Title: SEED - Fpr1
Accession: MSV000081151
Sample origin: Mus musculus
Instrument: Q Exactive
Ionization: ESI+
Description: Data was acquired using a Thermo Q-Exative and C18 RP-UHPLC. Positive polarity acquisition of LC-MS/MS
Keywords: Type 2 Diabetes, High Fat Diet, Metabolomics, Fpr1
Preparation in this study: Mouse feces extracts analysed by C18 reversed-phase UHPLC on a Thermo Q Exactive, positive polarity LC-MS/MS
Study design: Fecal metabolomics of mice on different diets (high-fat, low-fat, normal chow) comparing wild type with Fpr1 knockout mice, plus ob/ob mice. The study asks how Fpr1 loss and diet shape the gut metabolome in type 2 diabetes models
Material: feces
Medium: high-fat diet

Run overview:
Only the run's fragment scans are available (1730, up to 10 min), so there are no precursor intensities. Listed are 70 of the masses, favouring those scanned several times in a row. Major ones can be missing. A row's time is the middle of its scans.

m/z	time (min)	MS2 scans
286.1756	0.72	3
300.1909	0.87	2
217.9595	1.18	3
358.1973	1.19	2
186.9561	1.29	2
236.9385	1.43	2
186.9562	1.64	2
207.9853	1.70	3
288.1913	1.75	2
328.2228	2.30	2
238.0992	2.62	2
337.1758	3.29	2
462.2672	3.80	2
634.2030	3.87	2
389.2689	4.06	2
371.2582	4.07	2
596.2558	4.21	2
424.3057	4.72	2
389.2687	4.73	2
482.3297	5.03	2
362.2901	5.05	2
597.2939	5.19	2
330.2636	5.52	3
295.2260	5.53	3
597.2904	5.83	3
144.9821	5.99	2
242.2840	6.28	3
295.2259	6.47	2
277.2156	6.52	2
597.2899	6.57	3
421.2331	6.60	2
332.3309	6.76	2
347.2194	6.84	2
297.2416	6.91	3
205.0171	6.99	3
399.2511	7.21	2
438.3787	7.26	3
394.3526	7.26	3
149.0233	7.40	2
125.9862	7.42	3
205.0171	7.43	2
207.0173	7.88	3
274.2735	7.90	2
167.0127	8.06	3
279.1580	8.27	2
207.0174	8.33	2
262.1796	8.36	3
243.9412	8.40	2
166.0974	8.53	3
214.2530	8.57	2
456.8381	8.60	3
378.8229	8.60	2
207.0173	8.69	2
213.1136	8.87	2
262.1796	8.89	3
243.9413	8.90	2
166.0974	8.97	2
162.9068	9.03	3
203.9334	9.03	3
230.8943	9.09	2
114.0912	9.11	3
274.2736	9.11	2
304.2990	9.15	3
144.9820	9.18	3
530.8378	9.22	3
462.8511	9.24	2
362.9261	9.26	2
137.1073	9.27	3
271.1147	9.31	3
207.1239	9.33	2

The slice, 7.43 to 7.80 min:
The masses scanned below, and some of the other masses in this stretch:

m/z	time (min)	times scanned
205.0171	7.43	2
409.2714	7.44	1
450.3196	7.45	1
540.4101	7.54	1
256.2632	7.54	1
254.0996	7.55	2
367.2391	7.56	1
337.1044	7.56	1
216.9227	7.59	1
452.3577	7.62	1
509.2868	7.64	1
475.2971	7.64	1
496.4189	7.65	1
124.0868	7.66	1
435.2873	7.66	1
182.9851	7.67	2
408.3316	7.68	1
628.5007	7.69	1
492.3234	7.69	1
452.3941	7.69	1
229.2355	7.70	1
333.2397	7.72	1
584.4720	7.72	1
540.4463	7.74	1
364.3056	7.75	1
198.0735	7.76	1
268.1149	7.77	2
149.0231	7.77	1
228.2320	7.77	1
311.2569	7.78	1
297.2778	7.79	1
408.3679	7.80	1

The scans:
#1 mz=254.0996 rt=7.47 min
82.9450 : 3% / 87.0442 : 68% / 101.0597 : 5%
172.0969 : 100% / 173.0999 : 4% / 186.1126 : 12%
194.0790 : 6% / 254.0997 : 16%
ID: [M+Na]+ of C10H17NO5; best candidate, uncertain: 2-[acetyl(2-acetyloxyethyl)amino]ethyl acetate, CC(=O)OCCN(CCOC(C)=O)C(C)=O. Confidence 0.65.
Possible structures for C10H17NO5 [M+Na]+ (probability):
  2-[acetyl(2-acetyloxyethyl)amino]ethyl acetate, CC(=O)OCCN(CCOC(C)=O)C(C)=O (65%)
  other (35%)
Fragment ions:
  254.0997: C10H17NNaO5+ precursor
  194.0790: C8H13NNaO3+ loss of C2H4O2
  186.1126: C9H16NO3+ loss of CHNaO2
  172.0969: C8H14NO3+ loss of C2H3NaO2
  101.0597: C5H9O2+ loss of C5H8NNaO3
  87.0442: C4H7O2+ loss of C6H10NNaO3

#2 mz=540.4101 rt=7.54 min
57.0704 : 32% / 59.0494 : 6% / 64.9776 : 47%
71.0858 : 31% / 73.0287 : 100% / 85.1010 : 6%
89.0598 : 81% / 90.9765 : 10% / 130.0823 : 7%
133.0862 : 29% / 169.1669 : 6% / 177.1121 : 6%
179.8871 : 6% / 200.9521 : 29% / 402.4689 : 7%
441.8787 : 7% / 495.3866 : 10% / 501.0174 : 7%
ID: Tentative composition C27H58NO9+. Confidence 0.66.
Fragment ions:
  177.1121: C8H17O4+
  133.0862: C6H13O3+
  89.0598: C4H9O2+
  85.1010: C6H13+
  73.0287: C3H5O2+
  71.0858: C5H11+
  59.0494: C3H7O+
  57.0704: C4H9+

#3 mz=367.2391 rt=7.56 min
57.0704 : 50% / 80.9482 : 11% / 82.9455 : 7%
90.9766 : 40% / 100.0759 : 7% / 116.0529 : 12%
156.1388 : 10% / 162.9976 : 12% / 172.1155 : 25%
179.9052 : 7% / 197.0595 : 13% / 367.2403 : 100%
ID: Fragments with one fitting formula: 156.1388 C9H18NO+, 100.0759 C5H10NO+, 57.0704 C4H9+. Formula: undetermined. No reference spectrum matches.

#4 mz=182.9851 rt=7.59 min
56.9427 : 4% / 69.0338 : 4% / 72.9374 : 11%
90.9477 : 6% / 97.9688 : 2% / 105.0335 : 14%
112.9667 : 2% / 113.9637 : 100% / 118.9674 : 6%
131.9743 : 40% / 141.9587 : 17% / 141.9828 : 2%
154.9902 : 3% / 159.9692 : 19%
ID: Reads as inorganic or metal-containing ion. Confidence 0.80.

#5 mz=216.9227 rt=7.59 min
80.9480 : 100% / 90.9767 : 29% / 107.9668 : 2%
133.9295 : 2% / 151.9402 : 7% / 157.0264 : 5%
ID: Probably not a sample metabolite as such: salt cluster ion, C2H2O4ClNa4+. Confidence 0.97.

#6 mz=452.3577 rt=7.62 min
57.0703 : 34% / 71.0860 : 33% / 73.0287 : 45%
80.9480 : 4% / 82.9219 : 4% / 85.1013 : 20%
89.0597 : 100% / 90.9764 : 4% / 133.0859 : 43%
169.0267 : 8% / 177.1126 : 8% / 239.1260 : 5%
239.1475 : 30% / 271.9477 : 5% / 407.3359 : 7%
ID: Ion C23H50NO7+, likely [M+NH4]+ of C23H46O7; structure open. Confidence 0.87.
Possible structures for C23H46O7 [M+NH4]+ (probability):
  CCCCCCCCCCCCOCCOCCOCCOCCOCCOC=O (in silico) (9%)
  C=CCCCCCCCCCOCCOCCOCCOCCOCCOCCO (7%)
  other (84%)
Fragment ions:
  407.3359: C22H47O6+ loss of CH3NO
  177.1126: C8H17O4+
  133.0859: C6H13O3+
  89.0597: C4H9O2+
  85.1013: C6H13+
  73.0287: C3H5O2+
  71.0860: C5H11+
  57.0703: C4H9+

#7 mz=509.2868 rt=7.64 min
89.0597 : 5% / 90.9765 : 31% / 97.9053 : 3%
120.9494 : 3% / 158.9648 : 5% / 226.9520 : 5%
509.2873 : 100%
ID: Composition C29H42NaO6+; not identified further. Another ion of the same compound would help confirm this.

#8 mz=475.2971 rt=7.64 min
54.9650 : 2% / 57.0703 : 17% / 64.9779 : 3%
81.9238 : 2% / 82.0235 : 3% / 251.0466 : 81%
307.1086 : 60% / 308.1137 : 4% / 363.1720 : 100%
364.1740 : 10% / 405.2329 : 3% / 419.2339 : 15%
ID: [M+H]+ of C28H43O4P; best candidate, uncertain: bis(2,4-ditert-butylphenyl) hydrogen phosphate, CC(C)(C)c1ccc(OP(=O)(O)Oc2ccc(C(C)(C)C)cc2C(C)(C)C)c(C(C)(C)C)c1. Confidence 0.58. Likely class: Organic phosphoric acids and derivatives.
Possible structures for C28H43O4P [M+H]+ (probability):
  bis(2,4-ditert-butylphenyl) hydrogen phosphate, CC(C)(C)c1ccc(OP(=O)(O)Oc2ccc(C(C)(C)C)cc2C(C)(C)C)c(C(C)(C)C)c1 (58%)
  other (42%)
Fragment ions:
  419.2339: C24H36O4P+ loss of C4H8
  363.1720: C20H28O4P+ loss of C8H16
  307.1086: C16H20O4P+ loss of C12H24
  251.0466: C12H12O4P+
  57.0703: C4H9+

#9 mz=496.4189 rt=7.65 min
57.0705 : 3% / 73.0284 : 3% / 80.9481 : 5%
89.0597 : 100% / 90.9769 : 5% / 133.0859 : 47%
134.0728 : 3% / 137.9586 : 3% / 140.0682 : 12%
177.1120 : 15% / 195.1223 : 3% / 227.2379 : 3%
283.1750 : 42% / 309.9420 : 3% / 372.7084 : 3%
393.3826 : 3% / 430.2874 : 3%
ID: Ion C26H58NO7+, likely [M+NH4]+ of C26H54O7; structure open. Confidence 0.90.
Fragment ions:
  283.1750: C12H27O7+

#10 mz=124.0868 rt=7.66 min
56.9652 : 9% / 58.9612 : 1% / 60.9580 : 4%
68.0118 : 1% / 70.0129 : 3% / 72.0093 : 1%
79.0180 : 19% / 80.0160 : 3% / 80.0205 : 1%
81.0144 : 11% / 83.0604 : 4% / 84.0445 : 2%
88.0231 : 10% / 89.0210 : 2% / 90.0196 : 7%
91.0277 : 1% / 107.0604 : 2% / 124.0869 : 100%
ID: Tentative composition C6H10N3+.

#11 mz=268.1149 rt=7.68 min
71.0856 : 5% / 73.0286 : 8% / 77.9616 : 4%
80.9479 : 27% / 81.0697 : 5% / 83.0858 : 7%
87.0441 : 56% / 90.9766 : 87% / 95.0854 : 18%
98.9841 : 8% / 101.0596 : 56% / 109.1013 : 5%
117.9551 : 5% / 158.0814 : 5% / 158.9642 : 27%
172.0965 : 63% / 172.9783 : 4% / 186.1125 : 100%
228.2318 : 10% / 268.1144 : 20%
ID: Fragments with one fitting formula: 101.0596 C5H9O2+, 95.0854 C7H11+, 87.0441 C4H7O2+, 83.0858 C6H11+, 73.0286 C3H5O2+. Formula: undetermined. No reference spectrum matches.

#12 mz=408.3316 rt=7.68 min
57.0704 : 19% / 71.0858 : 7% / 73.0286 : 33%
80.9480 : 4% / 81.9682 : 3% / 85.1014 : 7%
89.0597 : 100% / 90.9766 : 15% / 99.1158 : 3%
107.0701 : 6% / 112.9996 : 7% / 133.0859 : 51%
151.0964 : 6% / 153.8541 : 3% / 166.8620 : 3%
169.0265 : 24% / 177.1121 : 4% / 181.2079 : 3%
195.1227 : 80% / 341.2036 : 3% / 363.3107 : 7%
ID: [M+NH4]+ of C21H42O6; a weak lead is 2-[2-[2-(2-dodecoxyethoxy)ethoxy]ethoxy]ethyl formate, CCCCCCCCCCCCOCCOCCOCCOCCOC=O or something close to it. Confidence 0.69.
Fragment ions:
  363.3107: C20H43O5+ loss of CH3NO
  195.1227: C8H19O5+
  151.0964: C6H15O4+
  107.0701: C4H11O3+
  85.1014: C6H13+
  73.0286: C3H5O2+
  71.0858: C5H11+
  57.0704: C4H9+

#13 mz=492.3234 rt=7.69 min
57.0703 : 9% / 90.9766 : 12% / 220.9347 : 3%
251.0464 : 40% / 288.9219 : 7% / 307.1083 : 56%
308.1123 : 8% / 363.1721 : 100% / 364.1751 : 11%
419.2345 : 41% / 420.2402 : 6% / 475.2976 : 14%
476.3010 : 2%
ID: Appears at about the same time as scan 8, and the two masses fit one molecule, C28H43O4P, as [M+H]+ there and [M+NH4]+ here. [M+NH4]+ of C28H43O4P; best candidate, uncertain: bis(2,4-ditert-butylphenyl) hydrogen phosphate, CC(C)(C)c1ccc(OP(=O)(O)Oc2ccc(C(C)(C)C)cc2C(C)(C)C)c(C(C)(C)C)c1. Confidence 0.64.
Possible structures for C28H43O4P [M+NH4]+ (probability):
  bis(2,4-ditert-butylphenyl) hydrogen phosphate, CC(C)(C)c1ccc(OP(=O)(O)Oc2ccc(C(C)(C)C)cc2C(C)(C)C)c(C(C)(C)C)c1 (64%)
  bis(2,6-ditert-butylphenyl) hydrogen phosphate, CC(C)(C)c1cccc(C(C)(C)C)c1OP(=O)(O)Oc1c(C(C)(C)C)cccc1C(C)(C)C (4%)
  bis(3,5-ditert-butylphenyl) hydrogen phosphate, CC(C)(C)c1cc(OP(=O)(O)Oc2cc(C(C)(C)C)cc(C(C)(C)C)c2)cc(C(C)(C)C)c1 (3%)
  other (29%)
Fragment ions:
  475.2976: C28H44O4P+ loss of NH3
  419.2345: C24H36O4P+ loss of C4H11N
  363.1721: C20H28O4P+ loss of C8H19N
  307.1083: C16H20O4P+ loss of C12H27N
  251.0464: C12H12O4P+
  57.0703: C4H9+

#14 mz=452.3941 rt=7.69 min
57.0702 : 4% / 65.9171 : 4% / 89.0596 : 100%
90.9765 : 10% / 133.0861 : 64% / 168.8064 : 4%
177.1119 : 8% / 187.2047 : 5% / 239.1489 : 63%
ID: Likely CCCCCCCCCCCCCCOCCOCCOCCOCCOCCO or a close isomer (C24H50O6, [M+NH4]+). Confidence 0.74. Likely class: Organooxygen compounds.
Fragment ions:
  239.1489: C10H23O6+
  57.0702: C4H9+

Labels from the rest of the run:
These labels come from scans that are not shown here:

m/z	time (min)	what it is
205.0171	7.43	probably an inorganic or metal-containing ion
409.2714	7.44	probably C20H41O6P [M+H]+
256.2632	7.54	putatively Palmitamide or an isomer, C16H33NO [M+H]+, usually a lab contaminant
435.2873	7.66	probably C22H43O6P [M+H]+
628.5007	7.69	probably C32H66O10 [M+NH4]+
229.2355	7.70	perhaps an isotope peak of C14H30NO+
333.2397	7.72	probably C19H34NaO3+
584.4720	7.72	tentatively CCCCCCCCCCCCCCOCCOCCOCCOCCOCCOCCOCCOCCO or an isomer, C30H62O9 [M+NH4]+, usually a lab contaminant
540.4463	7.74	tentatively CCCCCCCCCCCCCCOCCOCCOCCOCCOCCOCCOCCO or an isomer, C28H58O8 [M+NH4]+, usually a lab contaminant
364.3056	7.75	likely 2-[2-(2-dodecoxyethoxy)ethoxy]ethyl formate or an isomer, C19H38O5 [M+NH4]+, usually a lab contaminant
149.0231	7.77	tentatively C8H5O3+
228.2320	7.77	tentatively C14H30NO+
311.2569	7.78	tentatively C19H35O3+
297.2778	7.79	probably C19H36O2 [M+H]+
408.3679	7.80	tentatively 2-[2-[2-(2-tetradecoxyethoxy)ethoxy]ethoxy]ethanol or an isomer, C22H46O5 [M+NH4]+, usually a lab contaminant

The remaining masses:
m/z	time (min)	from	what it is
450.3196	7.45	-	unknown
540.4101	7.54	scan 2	tentatively C27H58NO9+
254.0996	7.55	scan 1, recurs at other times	tentatively 2-[acetyl(2-acetyloxyethyl)amino]ethyl acetate, C10H17NO5 [M+Na]+, usually a lab contaminant (perhaps background, or a peak's tail)
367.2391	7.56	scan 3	unknown
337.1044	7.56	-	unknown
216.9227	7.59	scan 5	probably a salt cluster ion
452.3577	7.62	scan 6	probably C23H46O7 [M+NH4]+
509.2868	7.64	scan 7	probably C29H42NaO6+
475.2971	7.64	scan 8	tentatively bis(2,4-ditert-butylphenyl) hydrogen phosphate, C28H43O4P [M+H]+, usually a lab contaminant
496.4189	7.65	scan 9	probably C26H54O7 [M+NH4]+, in a PEG-type series, so probably a contaminant
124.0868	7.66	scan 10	tentatively C6H10N3+
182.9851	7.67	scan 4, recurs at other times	probably an inorganic or metal-containing ion (perhaps background, or a peak's tail)
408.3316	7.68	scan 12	tentatively 2-[2-[2-(2-dodecoxyethoxy)ethoxy]ethoxy]ethyl formate or an isomer, C21H42O6 [M+NH4]+, usually a lab contaminant
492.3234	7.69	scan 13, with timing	probably [M+NH4]+ of the molecule that gives 475.2971 (C28H43O4P), usually a lab contaminant
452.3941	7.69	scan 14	likely CCCCCCCCCCCCCCOCCOCCOCCOCCOCCO or an isomer, C24H50O6 [M+NH4]+, usually a lab contaminant
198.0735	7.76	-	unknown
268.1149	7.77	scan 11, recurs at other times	unknown (perhaps background, or a peak's tail)

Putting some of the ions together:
- At 7.64 min, 2 masses probably come from one molecule, tentatively bis(2,4-ditert-butylphenyl) hydrogen phosphate (C28H43O4P), usually a lab contaminant: 475.2971 [M+H]+ and 492.3234 [M+NH4]+.